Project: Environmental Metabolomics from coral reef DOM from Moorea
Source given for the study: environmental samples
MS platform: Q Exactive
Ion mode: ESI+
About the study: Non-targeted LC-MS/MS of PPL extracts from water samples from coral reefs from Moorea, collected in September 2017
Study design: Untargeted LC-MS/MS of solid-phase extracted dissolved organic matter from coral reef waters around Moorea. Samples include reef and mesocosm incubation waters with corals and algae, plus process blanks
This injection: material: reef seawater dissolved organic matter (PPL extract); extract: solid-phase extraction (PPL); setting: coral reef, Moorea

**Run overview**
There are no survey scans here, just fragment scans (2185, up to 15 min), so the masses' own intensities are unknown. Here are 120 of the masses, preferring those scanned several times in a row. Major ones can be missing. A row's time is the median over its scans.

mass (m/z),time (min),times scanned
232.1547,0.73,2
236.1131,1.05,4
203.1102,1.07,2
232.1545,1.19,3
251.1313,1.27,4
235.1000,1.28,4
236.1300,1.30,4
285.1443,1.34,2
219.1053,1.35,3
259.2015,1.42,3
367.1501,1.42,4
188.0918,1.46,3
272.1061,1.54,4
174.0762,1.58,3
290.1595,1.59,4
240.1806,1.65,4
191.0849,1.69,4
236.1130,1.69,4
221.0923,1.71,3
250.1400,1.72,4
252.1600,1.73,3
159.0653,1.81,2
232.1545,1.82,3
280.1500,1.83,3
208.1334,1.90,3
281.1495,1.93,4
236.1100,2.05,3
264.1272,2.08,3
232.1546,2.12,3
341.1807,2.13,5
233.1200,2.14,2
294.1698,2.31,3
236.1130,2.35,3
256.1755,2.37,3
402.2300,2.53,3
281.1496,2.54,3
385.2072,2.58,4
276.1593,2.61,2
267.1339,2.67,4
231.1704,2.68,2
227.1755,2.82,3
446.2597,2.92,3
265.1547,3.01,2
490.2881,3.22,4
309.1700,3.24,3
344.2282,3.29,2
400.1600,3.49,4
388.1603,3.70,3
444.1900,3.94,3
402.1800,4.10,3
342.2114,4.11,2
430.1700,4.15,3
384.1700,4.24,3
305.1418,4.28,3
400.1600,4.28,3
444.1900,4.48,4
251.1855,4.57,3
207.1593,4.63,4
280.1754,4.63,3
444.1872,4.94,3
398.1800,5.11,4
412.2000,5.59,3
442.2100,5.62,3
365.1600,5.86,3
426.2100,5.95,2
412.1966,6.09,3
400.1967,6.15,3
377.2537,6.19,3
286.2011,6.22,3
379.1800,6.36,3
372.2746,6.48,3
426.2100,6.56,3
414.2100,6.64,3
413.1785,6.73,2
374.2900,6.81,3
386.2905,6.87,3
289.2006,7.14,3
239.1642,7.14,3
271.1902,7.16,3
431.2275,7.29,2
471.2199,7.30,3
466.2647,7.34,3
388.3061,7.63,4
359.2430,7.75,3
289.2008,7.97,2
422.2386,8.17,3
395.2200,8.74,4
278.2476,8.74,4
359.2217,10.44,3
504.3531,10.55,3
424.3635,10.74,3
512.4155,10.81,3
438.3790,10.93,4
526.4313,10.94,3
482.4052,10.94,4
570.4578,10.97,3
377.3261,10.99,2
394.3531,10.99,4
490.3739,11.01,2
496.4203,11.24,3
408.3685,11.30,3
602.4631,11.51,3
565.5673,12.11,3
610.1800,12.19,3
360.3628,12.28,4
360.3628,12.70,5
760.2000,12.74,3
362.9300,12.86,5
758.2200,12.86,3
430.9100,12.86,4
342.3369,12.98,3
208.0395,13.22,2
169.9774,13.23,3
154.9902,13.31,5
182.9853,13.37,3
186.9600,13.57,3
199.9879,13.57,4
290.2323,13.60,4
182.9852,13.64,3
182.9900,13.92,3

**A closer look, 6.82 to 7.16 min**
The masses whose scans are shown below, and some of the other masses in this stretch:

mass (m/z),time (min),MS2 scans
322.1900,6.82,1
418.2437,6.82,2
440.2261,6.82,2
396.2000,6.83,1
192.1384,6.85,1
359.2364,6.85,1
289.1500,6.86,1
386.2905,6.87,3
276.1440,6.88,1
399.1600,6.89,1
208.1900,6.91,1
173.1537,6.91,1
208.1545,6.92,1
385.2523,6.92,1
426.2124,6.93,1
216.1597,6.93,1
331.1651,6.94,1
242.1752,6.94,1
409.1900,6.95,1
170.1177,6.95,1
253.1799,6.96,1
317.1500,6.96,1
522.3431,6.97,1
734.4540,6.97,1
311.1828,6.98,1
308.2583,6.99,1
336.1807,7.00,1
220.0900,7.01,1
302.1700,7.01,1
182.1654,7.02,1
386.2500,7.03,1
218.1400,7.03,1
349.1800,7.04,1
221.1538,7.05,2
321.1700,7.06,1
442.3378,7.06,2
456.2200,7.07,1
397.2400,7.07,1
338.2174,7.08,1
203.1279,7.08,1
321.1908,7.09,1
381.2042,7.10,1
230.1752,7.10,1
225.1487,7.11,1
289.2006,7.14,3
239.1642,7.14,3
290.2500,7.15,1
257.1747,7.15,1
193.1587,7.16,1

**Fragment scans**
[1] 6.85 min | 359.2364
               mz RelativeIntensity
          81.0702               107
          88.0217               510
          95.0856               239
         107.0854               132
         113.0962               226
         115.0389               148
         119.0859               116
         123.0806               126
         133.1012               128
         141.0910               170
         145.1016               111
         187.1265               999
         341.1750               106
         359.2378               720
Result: Tentative formulas, best first: C18H35N2O3S+ 0.51. The first would be C18H34N2O3S as [M+H]+. Assuming C18H35N2O3S+: peaks explained: 187.1265 C9H19N2S+, 145.1016 C11H13+, 141.0910 C8H13O2+, 133.1012 C10H13+, 123.0806 C8H11O+, 119.0859 C9H11+, 115.0389 C5H7O3+, 113.0962 C7H13O+, 107.0854 C8H11+, 95.0856 C7H11+, 88.0217 C3H6NS+, 81.0702 C6H9+.

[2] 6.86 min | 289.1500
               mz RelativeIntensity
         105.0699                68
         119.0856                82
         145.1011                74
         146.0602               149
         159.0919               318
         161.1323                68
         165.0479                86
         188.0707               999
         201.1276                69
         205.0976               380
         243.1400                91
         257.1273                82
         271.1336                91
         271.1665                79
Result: Low-mass fragments fit 159.0919 C10H11N2+. Often a marker: 159.0919 (tryptophan immonium); isomers are possible.

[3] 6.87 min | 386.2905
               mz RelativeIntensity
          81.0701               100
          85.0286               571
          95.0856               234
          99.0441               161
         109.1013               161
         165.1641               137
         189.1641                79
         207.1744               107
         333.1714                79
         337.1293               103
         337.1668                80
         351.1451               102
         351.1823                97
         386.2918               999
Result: acylcarnitine; CAR 14:1;O; C21H39NO5; [M+H]+.
Peak formulas, by exact mass: 81.0701 = C6H9+ | 85.0286 = C4H5O2+ | 95.0856 = C7H11+ | 99.0441 = C5H7O2+ | 109.1013 = C8H13+ | 165.1641 = C12H21+ | 189.1641 = C14H21+ | 207.1744 = C14H23O+ loss of C7H17NO4 | 386.2918 = C21H40NO5+ precursor

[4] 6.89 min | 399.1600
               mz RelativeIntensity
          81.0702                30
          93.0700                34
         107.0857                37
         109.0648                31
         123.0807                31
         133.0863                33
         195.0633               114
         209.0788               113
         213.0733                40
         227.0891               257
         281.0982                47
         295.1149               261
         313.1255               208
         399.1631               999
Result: Low-mass fragments fit 133.0863 C6H13O3+, 123.0807 C8H11O+, 109.0648 C7H9O+, 107.0857 C8H11+, 93.0700 C7H9+, 81.0702 C6H9+.

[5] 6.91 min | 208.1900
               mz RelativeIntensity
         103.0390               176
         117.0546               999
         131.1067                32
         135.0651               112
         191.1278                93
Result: Ion formula probably C10H26NO3+. A better scan would help confirm this. Some main peaks are unassigned, so the spectrum may be mixed.

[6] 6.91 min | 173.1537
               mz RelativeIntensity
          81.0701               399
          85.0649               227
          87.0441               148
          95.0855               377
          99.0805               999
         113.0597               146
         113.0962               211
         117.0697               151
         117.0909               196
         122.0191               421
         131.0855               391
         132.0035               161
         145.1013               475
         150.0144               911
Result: C10H21O2+; most likely C10H20O2 as [M+H]+. No structure assigned.

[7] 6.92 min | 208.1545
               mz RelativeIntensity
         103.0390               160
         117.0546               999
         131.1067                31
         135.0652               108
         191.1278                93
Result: C9H22NO4+; most likely C9H18O4 as [M+NH4]+. No structure assigned. Some main peaks are unassigned, so the spectrum may be mixed.

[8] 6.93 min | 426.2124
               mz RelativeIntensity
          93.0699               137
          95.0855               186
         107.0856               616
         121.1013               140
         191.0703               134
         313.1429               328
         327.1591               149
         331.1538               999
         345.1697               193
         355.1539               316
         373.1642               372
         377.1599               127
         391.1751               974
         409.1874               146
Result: C21H32NO8+; most likely C21H28O8 as [M+NH4]+. No structure assigned. Confidence 0.99.
Peak formulas, by exact mass: 93.0699 = C7H9+ | 95.0855 = C7H11+ | 107.0856 = C8H11+ | 121.1013 = C9H13+ | 191.0703 = C11H11O3+ | 313.1429 = C19H21O4+ | 327.1591 = C20H23O4+ | 331.1538 = C19H23O5+ | 345.1697 = C20H25O5+ | 355.1539 = C21H23O5+ | 373.1642 = C21H25O6+ loss of 2 H2O + NH3 | 377.1599 = C20H25O7+ | 391.1751 = C21H27O7+ loss of H2O + NH3 | 409.1874 = C21H29O8+ loss of NH3

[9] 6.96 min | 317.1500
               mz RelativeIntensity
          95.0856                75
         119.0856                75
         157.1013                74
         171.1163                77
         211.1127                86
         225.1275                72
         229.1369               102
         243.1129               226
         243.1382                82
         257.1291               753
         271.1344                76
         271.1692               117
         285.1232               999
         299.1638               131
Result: C17H21N2O4+; most likely C17H20N2O4 as [M+H]+. No structure assigned. Confidence 0.81.
Peak formulas, by exact mass: 95.0856 = C7H11+ | 119.0856 = C9H11+ loss of C8H10N2O4 | 157.1013 = C12H13+ loss of C5H8N2O4 | 171.1163 = C13H15+ loss of C4H6N2O4 | 211.1127 = C15H15O+ loss of C2H6N2O3 | 225.1275 = C16H17O+ loss of CH4N2O3 | 243.1129 = C14H15N2O2+ loss of C3H6O2 | 243.1382 = C16H19O2+ loss of CH2N2O2 | 257.1291 = C15H17N2O2+ loss of C2H4O2 | 285.1232 = C16H17N2O3+ loss of CH4O

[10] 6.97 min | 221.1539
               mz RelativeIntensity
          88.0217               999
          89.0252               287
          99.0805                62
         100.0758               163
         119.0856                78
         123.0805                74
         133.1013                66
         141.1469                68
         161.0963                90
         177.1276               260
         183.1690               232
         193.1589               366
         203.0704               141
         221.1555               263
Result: Composition C14H21O2+; not identified further. Some main peaks are unassigned, so the spectrum may be mixed.

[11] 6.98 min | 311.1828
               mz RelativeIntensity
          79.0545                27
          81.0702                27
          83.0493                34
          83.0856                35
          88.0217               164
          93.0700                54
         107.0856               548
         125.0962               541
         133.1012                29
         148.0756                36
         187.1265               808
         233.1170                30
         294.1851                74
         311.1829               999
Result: C15H28NaO5+; most likely C15H28O5 as [M+Na]+. No structure assigned. Another ion of the same compound would help confirm this. Confidence 0.93.
Peak formulas, by exact mass: 83.0493 = C5H7O+ | 83.0856 = C6H11+ | 93.0700 = C7H9+ | 107.0856 = C8H11+ | 125.0962 = C8H13O+ loss of C7H15NaO4 | 311.1829 = C15H28NaO5+ precursor

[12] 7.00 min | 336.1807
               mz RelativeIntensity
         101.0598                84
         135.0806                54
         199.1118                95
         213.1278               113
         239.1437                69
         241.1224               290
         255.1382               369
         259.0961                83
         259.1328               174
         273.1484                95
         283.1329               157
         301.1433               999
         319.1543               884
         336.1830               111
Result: C18H26NO5+; most likely C18H22O5 as [M+NH4]+. No structure assigned. Confidence 0.99.
Peak formulas, by exact mass: 101.0598 = C5H9O2+ | 135.0806 = C9H11O+ | 199.1118 = C14H15O+ loss of C4H11NO4 | 213.1278 = C15H17O+ loss of C3H9NO4 | 239.1437 = C17H19O+ | 241.1224 = C16H17O2+ | 255.1382 = C17H19O2+ | 259.0961 = C15H15O4+ | 259.1328 = C16H19O3+ loss of C2H7NO2 | 273.1484 = C17H21O3+ loss of CH5NO2 | 283.1329 = C18H19O3+ loss of 2 H2O + NH3 | 301.1433 = C18H21O4+ loss of H2O + NH3 | 319.1543 = C18H23O5+ loss of NH3 | 336.1830 = C18H26NO5+ precursor

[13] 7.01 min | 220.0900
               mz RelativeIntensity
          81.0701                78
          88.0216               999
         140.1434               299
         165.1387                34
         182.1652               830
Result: Low-mass fragments fit 81.0701 C6H9+.

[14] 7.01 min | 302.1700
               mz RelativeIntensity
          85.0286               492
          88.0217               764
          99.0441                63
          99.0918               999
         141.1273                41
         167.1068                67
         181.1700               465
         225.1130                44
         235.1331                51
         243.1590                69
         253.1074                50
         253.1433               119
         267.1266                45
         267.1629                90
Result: Losses from the precursor: C8H13NO5 to 99.0918. Low-mass fragments fit 99.0918 C5H11N2+, 99.0441 C5H7O2+, 85.0286 C4H5O2+.

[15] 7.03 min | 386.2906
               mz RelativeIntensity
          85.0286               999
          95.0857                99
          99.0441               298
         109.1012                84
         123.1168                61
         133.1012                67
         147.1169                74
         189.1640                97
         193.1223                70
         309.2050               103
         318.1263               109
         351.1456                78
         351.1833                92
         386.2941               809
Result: Lipid: CAR 14:1;O (C21H39NO5, [M+H]+).
Peak formulas, by exact mass: 85.0286 = C4H5O2+ | 95.0857 = C7H11+ | 99.0441 = C5H7O2+ | 109.1012 = C8H13+ | 123.1168 = C9H15+ | 133.1012 = C10H13+ | 147.1169 = C11H15+ | 189.1640 = C14H21+ | 193.1223 = C12H17O2+ | 309.2050 = C18H29O4+ | 386.2941 = C21H40NO5+ precursor

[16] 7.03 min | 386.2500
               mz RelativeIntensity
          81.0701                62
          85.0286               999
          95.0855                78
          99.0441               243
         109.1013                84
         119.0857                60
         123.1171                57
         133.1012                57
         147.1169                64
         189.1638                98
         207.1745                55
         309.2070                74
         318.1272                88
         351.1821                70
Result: Low-mass fragments fit 147.1169 C11H15+, 133.1012 C10H13+, 123.1171 C9H15+, 119.0857 C9H11+, 109.1013 C8H13+, 99.0441 C5H7O2+, 95.0855 C7H11+, 85.0286 C4H5O2+, 81.0701 C6H9+.

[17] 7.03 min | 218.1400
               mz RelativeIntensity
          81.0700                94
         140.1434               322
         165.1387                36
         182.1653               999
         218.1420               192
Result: C10H21ClN3+; most likely C10H20ClN3 as [M+H]+. No structure assigned. Confidence 0.77.
Peak formulas, by exact mass: 81.0700 = C6H9+ loss of C4H12ClN3 | 140.1434 = C9H18N+ loss of CH3ClN2 | 182.1653 = C10H20N3+ loss of HCl | 218.1420 = C10H21ClN3+ precursor

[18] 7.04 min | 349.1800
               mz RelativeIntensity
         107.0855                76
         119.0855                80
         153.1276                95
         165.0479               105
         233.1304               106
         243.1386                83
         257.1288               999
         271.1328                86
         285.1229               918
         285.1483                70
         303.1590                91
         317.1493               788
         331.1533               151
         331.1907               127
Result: Likely metal adduct ion. Confidence 0.55.

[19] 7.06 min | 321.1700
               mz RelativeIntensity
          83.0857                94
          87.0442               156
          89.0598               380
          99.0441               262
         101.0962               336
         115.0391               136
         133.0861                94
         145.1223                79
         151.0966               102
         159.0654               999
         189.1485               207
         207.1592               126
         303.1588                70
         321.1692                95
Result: Composition C18H25O5+; not identified further. Confidence 0.98.
Peak formulas, by exact mass: 83.0857 = C6H11+ | 87.0442 = C4H7O2+ | 99.0441 = C5H7O2+ | 101.0962 = C6H13O+ | 115.0391 = C5H7O3+ | 145.1223 = C8H17O2+ loss of C10H8O3 | 151.0966 = C6H15O4+ loss of C12H10O | 159.0654 = C7H11O4+ loss of C11H14O | 189.1485 = C10H21O3+ loss of C8H4O2 | 303.1588 = C18H23O4+ loss of H2O | 321.1692 = C18H25O5+ precursor

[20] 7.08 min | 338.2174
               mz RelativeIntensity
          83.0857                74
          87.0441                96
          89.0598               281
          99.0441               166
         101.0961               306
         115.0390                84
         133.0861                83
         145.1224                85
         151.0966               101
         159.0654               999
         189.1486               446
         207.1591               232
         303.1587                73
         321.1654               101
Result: C15H32NO7+; most likely C15H28O7 as [M+NH4]+. No structure assigned. Confidence 0.98.
Possible structures for C15H28O7 [M+NH4]+ (probability): CCCCOCCOCCOCCOC(=O)CCCC(=O)O (in silico) (0.07) | CCCCOCCOCCOCCOC(=O)C(C)OC(C)=O (in silico) (0.04) | not listed (0.89)
Peak formulas, by exact mass: 83.0857 = C6H11+ | 87.0441 = C4H7O2+ | 89.0598 = C4H9O2+ | 99.0441 = C5H7O2+ | 101.0961 = C6H13O+ | 115.0390 = C5H7O3+ | 133.0861 = C6H13O3+ | 145.1224 = C8H17O2+ loss of C7H15NO5 | 151.0966 = C6H15O4+ loss of C9H17NO3 | 159.0654 = C7H11O4+ | 189.1486 = C10H21O3+ loss of C5H11NO4 | 207.1591 = C10H23O4+ loss of C5H9NO3

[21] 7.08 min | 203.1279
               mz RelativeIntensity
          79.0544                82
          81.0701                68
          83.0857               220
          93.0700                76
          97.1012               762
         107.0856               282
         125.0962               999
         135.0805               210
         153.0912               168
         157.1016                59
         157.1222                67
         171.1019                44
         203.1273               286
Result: Tentatively COC(=O)CCCCCCCC(=O)O or a related isomer (C10H18O4, [M+H]+). Confidence 0.51.
Possible structures for C10H18O4 [M+H]+ (probability): COC(=O)CCCCCCCC(=O)O (0.40) | Sebacic acid, O=C(O)CCCCCCCCC(=O)O (0.09) | not listed (0.51)
Peak formulas, by exact mass: 79.0544 = C6H7+ | 81.0701 = C6H9+ loss of C4H10O4 | 83.0857 = C6H11+ loss of C4H8O4 | 93.0700 = C7H9+ | 97.1012 = C7H13+ loss of C3H6O4 | 107.0856 = C8H11+ | 125.0962 = C8H13O+ loss of C2H6O3 | 135.0805 = C9H11O+ | 153.0912 = C9H13O2+ | 157.1222 = C9H17O2+ loss of CH2O2 | 171.1019 = C9H15O3+ loss of CH4O | 203.1273 = C10H19O4+ precursor

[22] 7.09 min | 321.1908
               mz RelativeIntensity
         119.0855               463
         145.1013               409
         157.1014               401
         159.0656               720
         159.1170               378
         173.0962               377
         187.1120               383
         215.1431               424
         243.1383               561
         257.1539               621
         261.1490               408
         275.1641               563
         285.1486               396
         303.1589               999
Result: C15H29O7+; most likely C15H28O7 as [M+H]+. No structure assigned. A better scan would help confirm this. Confidence 0.92.
Peak formulas, by exact mass: 119.0855 = C9H11+ | 145.1013 = C11H13+ | 157.1014 = C12H13+ | 159.0656 = C7H11O4+ loss of C8H18O3 | 159.1170 = C12H15+ | 173.0962 = C12H13O+ | 187.1120 = C13H15O+

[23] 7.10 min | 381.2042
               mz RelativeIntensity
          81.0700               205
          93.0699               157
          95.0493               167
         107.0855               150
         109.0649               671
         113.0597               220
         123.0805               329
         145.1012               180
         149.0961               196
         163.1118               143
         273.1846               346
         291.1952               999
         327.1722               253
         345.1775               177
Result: Losses from the precursor: 3 H2O to 327.1722. Low-mass fragments fit 163.1118 C11H15O+, 149.0961 C10H13O+, 145.1012 C11H13+, 123.0805 C8H11O+, 113.0597 C6H9O2+, 109.0649 C7H9O+, 107.0855 C8H11+, 95.0493 C6H7O+, 93.0699 C7H9+, 81.0700 C6H9+.

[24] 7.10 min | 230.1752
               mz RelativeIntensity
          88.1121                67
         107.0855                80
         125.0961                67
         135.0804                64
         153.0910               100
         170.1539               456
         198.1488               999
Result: C12H24NO3+; most likely C12H23NO3 as [M+H]+. No structure assigned. Confidence 0.78.
Peak formulas, by exact mass: 88.1121 = C5H14N+ loss of C7H10O3 | 107.0855 = C8H11+ | 125.0961 = C8H13O+ loss of C4H11NO2 | 135.0804 = C9H11O+ | 153.0910 = C9H13O2+ | 170.1539 = C10H20NO+ loss of C2H4O2 | 198.1488 = C11H20NO2+ loss of CH4O

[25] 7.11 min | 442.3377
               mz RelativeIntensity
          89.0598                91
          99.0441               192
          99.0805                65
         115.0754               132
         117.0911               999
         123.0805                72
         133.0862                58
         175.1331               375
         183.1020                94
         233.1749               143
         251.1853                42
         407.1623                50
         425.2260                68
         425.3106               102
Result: Tentatively PPG (7), CC(O)COC(C)COC(C)COC(C)COC(C)COC(C)COC(C)CO or a related isomer (C21H44O8, [M+NH4]+). Confidence 0.56.
Possible structures for C21H44O8 [M+NH4]+ (probability): PPG (7), CC(O)COC(C)COC(C)COC(C)COC(C)COC(C)COC(C)CO (0.08) | OCCCOCCCOCCCOCCCOCCCOCCCOCCCO (0.03) | not listed (0.89)
Peak formulas, by exact mass: 89.0598 = C4H9O2+ | 99.0441 = C5H7O2+ | 99.0805 = C6H11O+ | 115.0754 = C6H11O2+ | 117.0911 = C6H13O2+ | 123.0805 = C8H11O+ | 133.0862 = C6H13O3+ | 175.1331 = C9H19O3+ | 183.1020 = C10H15O3+ | 233.1749 = C12H25O4+ | 251.1853 = C12H27O5+ loss of C9H21NO3 | 425.3106 = C21H45O8+ loss of NH3

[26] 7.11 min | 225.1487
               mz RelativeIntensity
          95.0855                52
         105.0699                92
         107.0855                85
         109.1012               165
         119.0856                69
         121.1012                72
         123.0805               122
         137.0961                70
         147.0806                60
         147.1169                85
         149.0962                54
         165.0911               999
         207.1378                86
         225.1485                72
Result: C13H21O3+; most likely C13H20O3 as [M+H]+. No structure assigned. Confidence 0.85.
Peak formulas, by exact mass: 95.0855 = C7H11+ loss of C6H10O3 | 105.0699 = C8H9+ loss of C5H12O3 | 107.0855 = C8H11+ loss of C5H10O3 | 109.1012 = C8H13+ loss of C5H8O3 | 119.0856 = C9H11+ loss of C4H10O3 | 121.1012 = C9H13+ loss of C4H8O3 | 123.0805 = C8H11O+ loss of C5H10O2 | 137.0961 = C9H13O+ loss of C4H8O2 | 147.0806 = C10H11O+ | 147.1169 = C11H15+ loss of C2H6O3 | 149.0962 = C10H13O+ loss of C3H8O2 | 165.0911 = C10H13O2+ loss of C3H8O | 207.1378 = C13H19O2+ loss of H2O | 225.1485 = C13H21O3+ precursor

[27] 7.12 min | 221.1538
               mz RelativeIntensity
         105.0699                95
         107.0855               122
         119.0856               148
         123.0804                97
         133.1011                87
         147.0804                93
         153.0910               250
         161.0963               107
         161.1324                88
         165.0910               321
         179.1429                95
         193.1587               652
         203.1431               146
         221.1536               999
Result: Composition C14H21O2+; not identified further. Confidence 1.00.
Peak formulas, by exact mass: 105.0699 = C8H9+ loss of C6H12O2 | 107.0855 = C8H11+ loss of C6H10O2 | 119.0856 = C9H11+ loss of C5H10O2 | 123.0804 = C8H11O+ loss of C6H10O | 133.1011 = C10H13+ loss of C4H8O2 | 147.0804 = C10H11O+ loss of C4H10O | 153.0910 = C9H13O2+ loss of C5H8 | 161.0963 = C11H13O+ loss of C3H8O | 161.1324 = C12H17+ loss of C2H4O2 | 165.0910 = C10H13O2+ loss of C4H8 | 179.1429 = C12H19O+ loss of C2H2O | 193.1587 = C13H21O+ loss of CO | 203.1431 = C14H19O+ loss of H2O | 221.1536 = C14H21O2+ precursor

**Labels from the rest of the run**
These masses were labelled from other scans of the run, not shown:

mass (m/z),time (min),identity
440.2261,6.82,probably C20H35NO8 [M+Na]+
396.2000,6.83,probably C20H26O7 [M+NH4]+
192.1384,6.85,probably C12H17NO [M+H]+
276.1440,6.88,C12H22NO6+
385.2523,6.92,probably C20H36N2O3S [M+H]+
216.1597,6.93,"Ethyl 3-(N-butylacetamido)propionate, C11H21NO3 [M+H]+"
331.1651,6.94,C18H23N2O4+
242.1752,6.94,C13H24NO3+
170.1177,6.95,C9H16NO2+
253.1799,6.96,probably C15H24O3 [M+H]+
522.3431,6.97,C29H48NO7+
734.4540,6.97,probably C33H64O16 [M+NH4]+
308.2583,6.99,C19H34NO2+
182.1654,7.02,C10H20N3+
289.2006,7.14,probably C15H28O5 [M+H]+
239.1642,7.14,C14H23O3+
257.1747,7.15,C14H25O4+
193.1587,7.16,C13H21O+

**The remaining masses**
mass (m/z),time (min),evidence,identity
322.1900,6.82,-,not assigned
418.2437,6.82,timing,probably [M+H]+ of the molecule that gives 440.2261 (C20H35NO8)
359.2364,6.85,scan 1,not assigned
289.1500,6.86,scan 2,not assigned
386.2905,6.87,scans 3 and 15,"CAR 14:1;O, C21H39NO5 [M+H]+"
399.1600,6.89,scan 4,not assigned
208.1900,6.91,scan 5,tentatively C10H26NO3+ (the spectrum may be mixed)
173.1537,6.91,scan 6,probably C10H20O2 [M+H]+
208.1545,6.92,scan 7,probably C9H18O4 [M+NH4]+ (the spectrum may be mixed)
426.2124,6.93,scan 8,probably C21H28O8 [M+NH4]+
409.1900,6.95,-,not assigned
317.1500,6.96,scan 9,probably C17H20N2O4 [M+H]+
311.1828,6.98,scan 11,probably C15H28O5 [M+Na]+
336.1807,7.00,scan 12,probably C18H22O5 [M+NH4]+
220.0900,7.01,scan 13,not assigned
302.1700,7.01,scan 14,not assigned
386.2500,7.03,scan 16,not assigned
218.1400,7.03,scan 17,probably C10H20ClN3 [M+H]+
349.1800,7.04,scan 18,probably a metal adduct ion
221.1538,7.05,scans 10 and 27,probably C14H21O2+ (the spectrum may be mixed)
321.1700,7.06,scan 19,C18H25O5+
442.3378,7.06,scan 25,"tentatively PPG (7) or an isomer, C21H44O8 [M+NH4]+, usually a lab contaminant"
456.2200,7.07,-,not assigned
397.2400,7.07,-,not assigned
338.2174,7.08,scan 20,probably C15H28O7 [M+NH4]+
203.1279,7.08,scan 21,"tentatively COC(=O)CCCCCCCC(=O)O or an isomer, C10H18O4 [M+H]+"
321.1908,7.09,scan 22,probably C15H28O7 [M+H]+
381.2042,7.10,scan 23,not assigned
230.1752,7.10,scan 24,probably C12H23NO3 [M+H]+
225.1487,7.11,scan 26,probably C13H20O3 [M+H]+
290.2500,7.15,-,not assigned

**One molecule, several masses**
- At 6.82 min, 2 masses probably come from one molecule, C20H35NO8: 440.2261 [M+Na]+ and 418.2437 [M+H]+.